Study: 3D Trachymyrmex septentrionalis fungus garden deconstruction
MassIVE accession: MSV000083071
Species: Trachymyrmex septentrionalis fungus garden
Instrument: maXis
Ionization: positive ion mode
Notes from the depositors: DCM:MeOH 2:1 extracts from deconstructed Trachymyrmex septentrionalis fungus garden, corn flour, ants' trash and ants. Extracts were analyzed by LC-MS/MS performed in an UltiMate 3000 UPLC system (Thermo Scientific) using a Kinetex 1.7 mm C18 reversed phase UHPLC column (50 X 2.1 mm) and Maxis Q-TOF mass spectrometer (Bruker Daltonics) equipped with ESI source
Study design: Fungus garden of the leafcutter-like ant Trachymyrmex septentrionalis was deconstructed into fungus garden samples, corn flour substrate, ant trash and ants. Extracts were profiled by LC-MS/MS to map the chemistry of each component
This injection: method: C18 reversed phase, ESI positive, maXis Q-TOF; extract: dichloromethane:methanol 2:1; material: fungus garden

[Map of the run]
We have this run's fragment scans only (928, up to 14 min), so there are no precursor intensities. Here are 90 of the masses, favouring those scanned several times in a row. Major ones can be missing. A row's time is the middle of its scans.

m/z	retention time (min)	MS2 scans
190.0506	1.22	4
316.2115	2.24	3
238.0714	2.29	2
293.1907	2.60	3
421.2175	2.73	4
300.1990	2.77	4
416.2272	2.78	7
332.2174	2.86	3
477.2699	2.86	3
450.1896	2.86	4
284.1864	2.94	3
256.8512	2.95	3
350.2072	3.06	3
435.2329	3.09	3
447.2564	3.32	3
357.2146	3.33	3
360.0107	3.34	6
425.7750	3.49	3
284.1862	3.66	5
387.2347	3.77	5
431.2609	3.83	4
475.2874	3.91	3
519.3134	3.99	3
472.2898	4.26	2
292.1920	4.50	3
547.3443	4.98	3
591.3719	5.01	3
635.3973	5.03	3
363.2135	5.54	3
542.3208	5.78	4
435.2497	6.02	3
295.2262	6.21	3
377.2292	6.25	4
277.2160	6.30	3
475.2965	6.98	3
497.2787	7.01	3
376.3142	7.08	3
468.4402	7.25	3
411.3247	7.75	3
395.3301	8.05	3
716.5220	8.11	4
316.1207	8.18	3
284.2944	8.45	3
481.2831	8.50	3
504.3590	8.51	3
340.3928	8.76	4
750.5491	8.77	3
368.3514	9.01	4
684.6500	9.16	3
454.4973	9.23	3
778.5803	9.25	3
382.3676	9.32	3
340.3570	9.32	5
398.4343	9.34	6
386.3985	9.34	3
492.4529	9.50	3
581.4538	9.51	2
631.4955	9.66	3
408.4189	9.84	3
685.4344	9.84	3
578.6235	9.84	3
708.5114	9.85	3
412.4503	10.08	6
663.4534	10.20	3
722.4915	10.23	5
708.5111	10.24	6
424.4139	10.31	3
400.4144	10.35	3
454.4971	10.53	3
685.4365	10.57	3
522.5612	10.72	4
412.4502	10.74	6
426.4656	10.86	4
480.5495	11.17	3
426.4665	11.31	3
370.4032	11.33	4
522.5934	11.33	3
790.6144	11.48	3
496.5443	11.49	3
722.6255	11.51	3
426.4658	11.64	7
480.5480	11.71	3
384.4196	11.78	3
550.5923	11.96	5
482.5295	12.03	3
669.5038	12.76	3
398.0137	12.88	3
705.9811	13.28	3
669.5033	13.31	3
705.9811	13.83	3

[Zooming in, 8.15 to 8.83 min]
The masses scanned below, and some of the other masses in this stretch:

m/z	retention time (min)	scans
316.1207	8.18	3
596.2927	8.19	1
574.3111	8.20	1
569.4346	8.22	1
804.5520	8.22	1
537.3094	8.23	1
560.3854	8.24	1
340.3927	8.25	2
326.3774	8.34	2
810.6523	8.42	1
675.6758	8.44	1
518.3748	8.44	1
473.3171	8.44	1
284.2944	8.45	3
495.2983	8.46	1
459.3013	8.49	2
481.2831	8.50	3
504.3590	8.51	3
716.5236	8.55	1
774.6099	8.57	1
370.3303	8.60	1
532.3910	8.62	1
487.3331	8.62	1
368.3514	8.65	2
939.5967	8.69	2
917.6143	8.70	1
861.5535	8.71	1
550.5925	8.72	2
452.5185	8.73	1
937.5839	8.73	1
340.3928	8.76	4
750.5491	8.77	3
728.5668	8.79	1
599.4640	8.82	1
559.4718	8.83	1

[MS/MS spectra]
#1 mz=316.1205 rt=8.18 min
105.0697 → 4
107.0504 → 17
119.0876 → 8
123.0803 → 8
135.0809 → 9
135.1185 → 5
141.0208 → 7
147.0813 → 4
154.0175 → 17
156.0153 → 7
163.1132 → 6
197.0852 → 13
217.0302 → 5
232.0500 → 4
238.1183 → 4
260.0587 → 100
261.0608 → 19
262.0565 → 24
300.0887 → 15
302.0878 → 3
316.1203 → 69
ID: Likely Bumetrizole, Cc1cc(-n2nc3ccc(Cl)cc3n2)c(O)c(C(C)(C)C)c1 (C17H18ClN3O, [M+H]+). Likely class: Azoles.
Possible structures for C17H18ClN3O [M+H]+ (probability):
  Bumetrizole, Cc1cc(-n2nc3ccc(Cl)cc3n2)c(O)c(C(C)(C)C)c1, p=0.89
  something else, p=0.11
Fragment ions:
  107.0504 C7H7O+
  123.0803 C8H11O+
  135.0809 C9H11O+
  154.0175 C6H5ClN3+ (piece *n1nc2ccc(Cl)cc2n1)
  163.1132 C11H15O+ (piece *c1cc(C)cc(C(C)(C)C)c1O)
  197.0852 C10H14ClN2+
  260.0587 C13H11ClN3O+ (piece *c1cc(C)cc(-n2nc3ccc(Cl)cc3n2)c1O)
  316.1203 C17H19ClN3O+ (precursor)

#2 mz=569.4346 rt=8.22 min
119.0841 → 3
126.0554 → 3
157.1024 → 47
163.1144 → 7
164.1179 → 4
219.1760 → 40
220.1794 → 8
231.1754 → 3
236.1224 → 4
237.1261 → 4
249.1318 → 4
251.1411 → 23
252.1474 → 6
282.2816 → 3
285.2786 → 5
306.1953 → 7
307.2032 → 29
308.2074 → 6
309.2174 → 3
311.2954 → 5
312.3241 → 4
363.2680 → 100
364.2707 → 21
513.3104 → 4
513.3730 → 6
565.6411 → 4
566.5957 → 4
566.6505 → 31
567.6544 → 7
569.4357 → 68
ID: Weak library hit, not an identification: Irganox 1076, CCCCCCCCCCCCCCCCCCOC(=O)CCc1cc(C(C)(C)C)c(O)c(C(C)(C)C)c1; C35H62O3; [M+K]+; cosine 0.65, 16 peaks. No formula scored well. Fragments with one fitting formula: 157.1024 C12H13+.

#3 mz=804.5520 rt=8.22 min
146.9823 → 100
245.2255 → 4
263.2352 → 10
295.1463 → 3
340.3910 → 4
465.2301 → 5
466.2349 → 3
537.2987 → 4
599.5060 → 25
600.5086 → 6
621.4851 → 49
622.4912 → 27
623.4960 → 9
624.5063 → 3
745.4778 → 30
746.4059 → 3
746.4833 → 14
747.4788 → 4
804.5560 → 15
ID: Tentatively the lipid PC 36:4 (C44H80NO8P, [M+Na]+).
Fragment ions:
  146.9823 C2H5NaO4P+
  263.2352 C16H32NaO+
  745.4778 C41H71NaO8P+ (loss of C3H9N)
  804.5560 C44H80NNaO8P+ (precursor)

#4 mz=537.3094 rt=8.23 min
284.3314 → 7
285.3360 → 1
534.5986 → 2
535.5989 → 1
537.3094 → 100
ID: Best ion formula, uncertain: C31H47NaO4P+. Another ion of the same compound would help confirm this.

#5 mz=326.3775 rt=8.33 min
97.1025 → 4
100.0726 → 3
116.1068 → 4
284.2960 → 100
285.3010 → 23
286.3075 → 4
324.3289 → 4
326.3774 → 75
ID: Best ion formula, uncertain: C22H48N+. A better scan would help confirm this.

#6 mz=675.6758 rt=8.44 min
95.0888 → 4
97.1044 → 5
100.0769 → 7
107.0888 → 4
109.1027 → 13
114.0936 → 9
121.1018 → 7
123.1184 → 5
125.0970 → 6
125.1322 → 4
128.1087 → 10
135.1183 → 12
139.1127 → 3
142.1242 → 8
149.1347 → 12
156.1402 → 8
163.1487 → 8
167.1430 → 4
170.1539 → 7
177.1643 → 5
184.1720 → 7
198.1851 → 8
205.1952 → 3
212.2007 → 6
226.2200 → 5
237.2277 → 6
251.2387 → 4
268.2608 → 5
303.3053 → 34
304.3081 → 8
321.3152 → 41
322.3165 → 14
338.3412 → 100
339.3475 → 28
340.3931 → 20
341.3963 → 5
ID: Ion formula C44H87N2O2+; adduct and structure open.
Fragment ions:
  100.0769 C5H10NO+
  121.1018 C9H13+
  123.1184 C9H15+
  125.0970 C8H13O+
  125.1322 C9H17+
  135.1183 C10H15+
  142.1242 C8H16NO+
  163.1487 C12H19+
  170.1539 C10H20NO+
  177.1643 C13H21+
  198.1851 C12H24NO+
  212.2007 C13H26NO+
  303.3053 C22H39+
  321.3152 C22H41O+
  338.3412 C22H44NO+
  340.3931 C23H50N+

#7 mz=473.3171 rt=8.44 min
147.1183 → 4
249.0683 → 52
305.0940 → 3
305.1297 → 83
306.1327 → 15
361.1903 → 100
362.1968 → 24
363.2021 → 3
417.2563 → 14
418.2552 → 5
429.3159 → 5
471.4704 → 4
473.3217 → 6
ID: Ion C29H46O3P+, likely [M+H]+ of C29H45O3P; structure open. A better scan would help confirm this.
Possible structures for C29H45O3P [M+H]+ (probability):
  bis(2,4-ditert-butylphenyl) methyl phosphite, COP(Oc1ccc(C(C)(C)C)cc1C(C)(C)C)Oc1ccc(C(C)(C)C)cc1C(C)(C)C, p=0.24
  CC(C)(C)c1ccc(OP(C)(=O)Oc2ccc(C(C)(C)C)cc2C(C)(C)C)c(C(C)(C)C)c1, p=0.07
  Cc1cc(C(C)(C)C)c(OP(O)Oc2ccc(C(C)(C)C)cc2C(C)(C)C)c(C(C)(C)C)c1, p=0.03
  something else, p=0.66
Fragment ions:
  147.1183 C11H15+
  249.0683 C13H14O3P+
  305.1297 C17H22O3P+
  417.2563 C25H38O3P+ (loss of C4H8)
  473.3217 C29H46O3P+ (precursor)

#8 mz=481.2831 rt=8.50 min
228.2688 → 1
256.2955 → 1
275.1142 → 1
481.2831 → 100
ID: Ion formula C28H43NaO3P+; adduct and structure open. Another ion of the same compound would help confirm this.

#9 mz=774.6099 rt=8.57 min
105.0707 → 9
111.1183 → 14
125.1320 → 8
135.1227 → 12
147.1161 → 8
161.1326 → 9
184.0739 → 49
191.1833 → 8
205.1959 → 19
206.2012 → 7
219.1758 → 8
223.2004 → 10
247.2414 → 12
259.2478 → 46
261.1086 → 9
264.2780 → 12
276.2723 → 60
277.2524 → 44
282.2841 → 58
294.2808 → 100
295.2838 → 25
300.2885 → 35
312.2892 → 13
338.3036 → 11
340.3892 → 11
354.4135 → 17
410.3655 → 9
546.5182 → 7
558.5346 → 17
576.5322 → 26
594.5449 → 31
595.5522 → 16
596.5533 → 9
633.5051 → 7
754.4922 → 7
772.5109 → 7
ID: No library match. No formula scored well. Fragments with one fitting formula: 161.1326 C12H17+, 125.1320 C9H17+, 105.0707 C8H9+.

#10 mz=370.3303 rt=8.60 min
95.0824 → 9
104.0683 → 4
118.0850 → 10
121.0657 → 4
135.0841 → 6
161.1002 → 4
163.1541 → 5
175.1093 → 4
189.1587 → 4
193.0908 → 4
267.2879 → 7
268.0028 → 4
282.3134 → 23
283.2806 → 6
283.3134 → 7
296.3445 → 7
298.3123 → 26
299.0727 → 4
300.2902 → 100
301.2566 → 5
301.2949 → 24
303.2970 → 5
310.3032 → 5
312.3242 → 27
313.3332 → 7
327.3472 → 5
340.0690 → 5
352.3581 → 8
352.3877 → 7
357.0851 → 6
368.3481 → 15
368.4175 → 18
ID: Ion formula C22H44NO3+; adduct and structure open.
Fragment ions:
  121.0657 C8H9O+
  298.3123 C19H40NO+ (loss of C3H4O2)
  300.2902 C18H38NO2+ (loss of C4H6O)

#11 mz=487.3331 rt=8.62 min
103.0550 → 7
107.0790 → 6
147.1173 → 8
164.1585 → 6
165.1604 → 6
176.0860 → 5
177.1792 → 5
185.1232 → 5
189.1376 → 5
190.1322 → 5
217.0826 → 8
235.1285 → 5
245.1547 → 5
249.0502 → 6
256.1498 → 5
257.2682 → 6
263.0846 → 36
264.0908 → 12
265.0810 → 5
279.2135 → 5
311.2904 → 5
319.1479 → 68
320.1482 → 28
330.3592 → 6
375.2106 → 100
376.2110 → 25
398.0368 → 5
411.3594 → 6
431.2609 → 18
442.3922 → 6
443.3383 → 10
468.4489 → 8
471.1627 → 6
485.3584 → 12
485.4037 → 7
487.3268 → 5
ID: Ion C30H48O3P+, likely [M+H]+ of C30H47O3P; structure open. Likely class: Benzene and substituted derivatives.
Possible structures for C30H47O3P [M+H]+ (probability):
  bis(2,4-ditert-butylphenyl) ethyl phosphite, CCOP(Oc1ccc(C(C)(C)C)cc1C(C)(C)C)Oc1ccc(C(C)(C)C)cc1C(C)(C)C, p=0.15
  something else, p=0.85
Fragment ions:
  103.0550 C8H7+
  147.1173 C11H15+
  263.0846 C14H16O3P+
  279.2135 C21H27+
  319.1479 C18H24O3P+
  375.2106 C22H32O3P+

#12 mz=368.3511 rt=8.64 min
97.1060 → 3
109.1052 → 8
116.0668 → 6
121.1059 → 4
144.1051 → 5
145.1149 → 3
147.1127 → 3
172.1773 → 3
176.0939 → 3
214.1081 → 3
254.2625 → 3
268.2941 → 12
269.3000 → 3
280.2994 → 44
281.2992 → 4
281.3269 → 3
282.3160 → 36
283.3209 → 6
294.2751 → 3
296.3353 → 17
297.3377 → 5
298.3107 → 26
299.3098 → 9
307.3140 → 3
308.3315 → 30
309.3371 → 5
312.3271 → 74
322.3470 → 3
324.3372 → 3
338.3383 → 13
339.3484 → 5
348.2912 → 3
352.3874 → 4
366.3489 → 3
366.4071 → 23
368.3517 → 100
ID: Best ion formula, uncertain: C23H46NO2+. A better scan would help confirm this.
Fragment ions:
  280.2994 C19H38N+ (loss of C4H8O2)
  282.3160 C19H40N+ (loss of C4H6O2)
  298.3107 C19H40NO+ (loss of C4H6O)
  308.3315 C21H42N+ (loss of C2H4O2)
  312.3271 C20H42NO+ (loss of C3H4O)
  322.3470 C22H44N+ (loss of CH2O2)
  368.3517 C23H46NO2+ (precursor)

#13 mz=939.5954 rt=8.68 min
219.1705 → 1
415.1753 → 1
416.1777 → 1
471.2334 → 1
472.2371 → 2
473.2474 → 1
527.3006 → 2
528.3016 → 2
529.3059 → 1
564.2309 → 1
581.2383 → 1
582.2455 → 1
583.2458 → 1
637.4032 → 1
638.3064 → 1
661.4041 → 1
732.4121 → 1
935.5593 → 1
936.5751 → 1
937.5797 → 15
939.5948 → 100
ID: Best ion formula, uncertain: C56H84NaO10+. Another ion of the same compound would help confirm this.

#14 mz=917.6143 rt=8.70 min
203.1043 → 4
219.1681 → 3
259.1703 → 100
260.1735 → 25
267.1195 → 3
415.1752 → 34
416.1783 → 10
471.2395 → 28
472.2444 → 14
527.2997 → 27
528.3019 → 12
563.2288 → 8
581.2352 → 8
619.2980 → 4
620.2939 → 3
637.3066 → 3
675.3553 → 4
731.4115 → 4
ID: Likely CC(C)(C)c1cc(CCC(=O)OCC(CO)(COC(=O)CCc2cc(C(C)(C)C)c(O)c(C(C)(C)C)c2)COC(=O)CCc2cc(C(C)(C)C)c(O)c(C(C)(C)C)c2)cc(C(C)(C)C)c1O (C56H84O10, [M+H]+).
Possible structures for C56H84O10 [M+H]+ (probability):
  CC(C)(C)c1cc(CCC(=O)OCC(CO)(COC(=O)CCc2cc(C(C)(C)C)c(O)c(C(C)(C)C)c2)COC(=O)CCc2cc(C(C)(C)C)c(O)c(C(C)(C)C)c2)cc(C(C)(C)C)c1O, p=0.73
  something else, p=0.27
Fragment ions:
  259.1703 C17H23O2+
  415.1752 C23H27O7+
  471.2395 C27H35O7+
  527.2997 C31H43O7+
  563.2288 C32H35O9+
  675.3553 C40H51O9+

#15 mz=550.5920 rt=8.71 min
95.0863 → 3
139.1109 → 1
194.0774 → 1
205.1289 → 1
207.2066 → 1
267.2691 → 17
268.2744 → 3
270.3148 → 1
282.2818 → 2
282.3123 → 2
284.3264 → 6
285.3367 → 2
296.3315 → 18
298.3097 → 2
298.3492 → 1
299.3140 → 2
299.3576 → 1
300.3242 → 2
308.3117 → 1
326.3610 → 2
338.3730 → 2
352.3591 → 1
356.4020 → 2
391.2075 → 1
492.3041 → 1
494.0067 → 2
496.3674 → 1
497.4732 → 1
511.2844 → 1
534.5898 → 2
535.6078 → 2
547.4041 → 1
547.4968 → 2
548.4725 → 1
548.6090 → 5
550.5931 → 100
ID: Best ion formula, uncertain: C37H76NO+. A better scan would help confirm this.
Fragment ions:
  95.0863 C7H11+
  267.2691 C18H35O+
  270.3148 C18H40N+
  282.2818 C18H36NO+
  296.3315 C20H42N+
  298.3097 C19H40NO+
  298.3492 C20H44N+
  352.3591 C23H46NO+
  550.5931 C37H76NO+ (precursor)

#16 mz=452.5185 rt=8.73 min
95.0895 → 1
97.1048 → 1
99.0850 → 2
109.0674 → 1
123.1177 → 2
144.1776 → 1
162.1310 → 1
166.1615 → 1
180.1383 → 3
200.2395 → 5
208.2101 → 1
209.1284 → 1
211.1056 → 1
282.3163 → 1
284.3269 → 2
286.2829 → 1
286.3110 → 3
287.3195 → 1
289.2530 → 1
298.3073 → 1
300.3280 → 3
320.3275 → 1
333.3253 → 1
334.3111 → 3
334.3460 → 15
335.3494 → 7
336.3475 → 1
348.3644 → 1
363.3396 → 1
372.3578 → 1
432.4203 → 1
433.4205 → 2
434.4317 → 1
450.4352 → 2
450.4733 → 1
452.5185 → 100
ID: Best ion formula, uncertain: C31H66N+.

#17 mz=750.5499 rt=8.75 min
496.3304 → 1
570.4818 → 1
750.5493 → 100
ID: Probably HexCer 35:2;O3, C41H77NO9, as [M+Na]+. A better scan would help confirm this.
Fragment ions:
  496.3304 C27H46NO7+
  750.5493 C41H77NNaO9+ (precursor)

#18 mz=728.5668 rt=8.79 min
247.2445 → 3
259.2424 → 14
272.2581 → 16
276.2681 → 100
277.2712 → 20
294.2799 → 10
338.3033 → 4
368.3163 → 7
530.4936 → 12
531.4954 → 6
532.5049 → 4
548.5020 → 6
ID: Comes out with scan 17, and together they fit one molecule, C41H77NO9, as [M+Na]+ there and [M+H]+ here. [M+H]+ of HexCer 35:2;O3, C41H77NO9.
Fragment ions:
  259.2424 C19H31+
  272.2581 C16H34NO2+
  276.2681 C19H34N+
  294.2799 C19H36NO+
  368.3163 C22H42NO3+
  530.4936 C35H64NO2+
  548.5020 C35H66NO3+

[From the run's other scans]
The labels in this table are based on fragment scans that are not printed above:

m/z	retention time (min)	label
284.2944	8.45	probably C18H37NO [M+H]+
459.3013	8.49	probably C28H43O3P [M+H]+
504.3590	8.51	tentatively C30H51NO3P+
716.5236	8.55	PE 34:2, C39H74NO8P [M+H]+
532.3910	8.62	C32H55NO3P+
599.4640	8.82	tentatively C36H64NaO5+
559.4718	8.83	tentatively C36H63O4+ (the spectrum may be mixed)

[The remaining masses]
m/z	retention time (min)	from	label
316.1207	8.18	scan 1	likely Bumetrizole, C17H18ClN3O [M+H]+, usually a lab contaminant
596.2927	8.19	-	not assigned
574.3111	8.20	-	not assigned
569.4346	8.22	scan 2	not assigned
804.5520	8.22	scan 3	tentatively PC 36:4, C44H80NO8P [M+Na]+
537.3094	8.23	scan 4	tentatively C31H47NaO4P+
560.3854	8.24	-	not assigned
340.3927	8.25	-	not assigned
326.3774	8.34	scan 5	tentatively C22H48N+
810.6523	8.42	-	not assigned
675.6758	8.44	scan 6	C44H87N2O2+
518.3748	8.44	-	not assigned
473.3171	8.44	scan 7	probably C29H45O3P [M+H]+
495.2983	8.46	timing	probably [M+Na]+ of the molecule that gives 473.3171 (C29H45O3P)
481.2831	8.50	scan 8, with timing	probably [M+Na]+ of the molecule that gives 459.3013 (C28H43O3P)
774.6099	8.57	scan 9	not assigned
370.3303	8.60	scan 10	C22H44NO3+
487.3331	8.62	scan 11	probably C30H47O3P [M+H]+
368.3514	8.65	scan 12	tentatively C23H46NO2+
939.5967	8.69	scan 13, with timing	probably [M+Na]+ of the molecule that gives 917.6143 (C56H84O10), usually a lab contaminant
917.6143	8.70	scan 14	likely CC(C)(C)c1cc(CCC(=O)OCC(CO)(COC(=O)CCc2cc(C(C)(C)C)c(O)c(C(C)(C)C)c2)COC(=O)CCc2cc(C(C)(C)C)c(O)c(C(C)(C)C)c2)cc(C(C)(C)C)c1O, C56H84O10 [M+H]+, usually a lab contaminant
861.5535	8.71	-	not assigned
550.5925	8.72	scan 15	tentatively C37H76NO+
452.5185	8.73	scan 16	tentatively C31H66N+
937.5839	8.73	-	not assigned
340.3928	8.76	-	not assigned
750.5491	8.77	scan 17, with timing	probably [M+Na]+ of the molecule that gives 728.5668 (HexCer 35:2;O3)
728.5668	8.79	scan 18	HexCer 35:2;O3, C41H77NO9 [M+H]+

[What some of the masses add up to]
- At 8.44 min, 2 masses probably come from one molecule, C29H45O3P: 473.3171 [M+H]+ and 495.2983 [M+Na]+.
- At 8.49 min, 2 masses probably come from one molecule, C28H43O3P: 459.3013 [M+H]+ and 481.2831 [M+Na]+.
- At 8.70 min, 2 masses probably come from one molecule, likely CC(C)(C)c1cc(CCC(=O)OCC(CO)(COC(=O)CCc2cc(C(C)(C)C)c(O)c(C(C)(C)C)c2)COC(=O)CCc2cc(C(C)(C)C)c(O)c(C(C)(C)C)c2)cc(C(C)(C)C)c1O (C56H84O10), usually a lab contaminant: 917.6143 [M+H]+ and 939.5967 [M+Na]+.
- At 8.79 min, 2 masses probably come from one molecule, HexCer 35:2;O3 (C41H77NO9): 728.5668 [M+H]+ and 750.5491 [M+Na]+.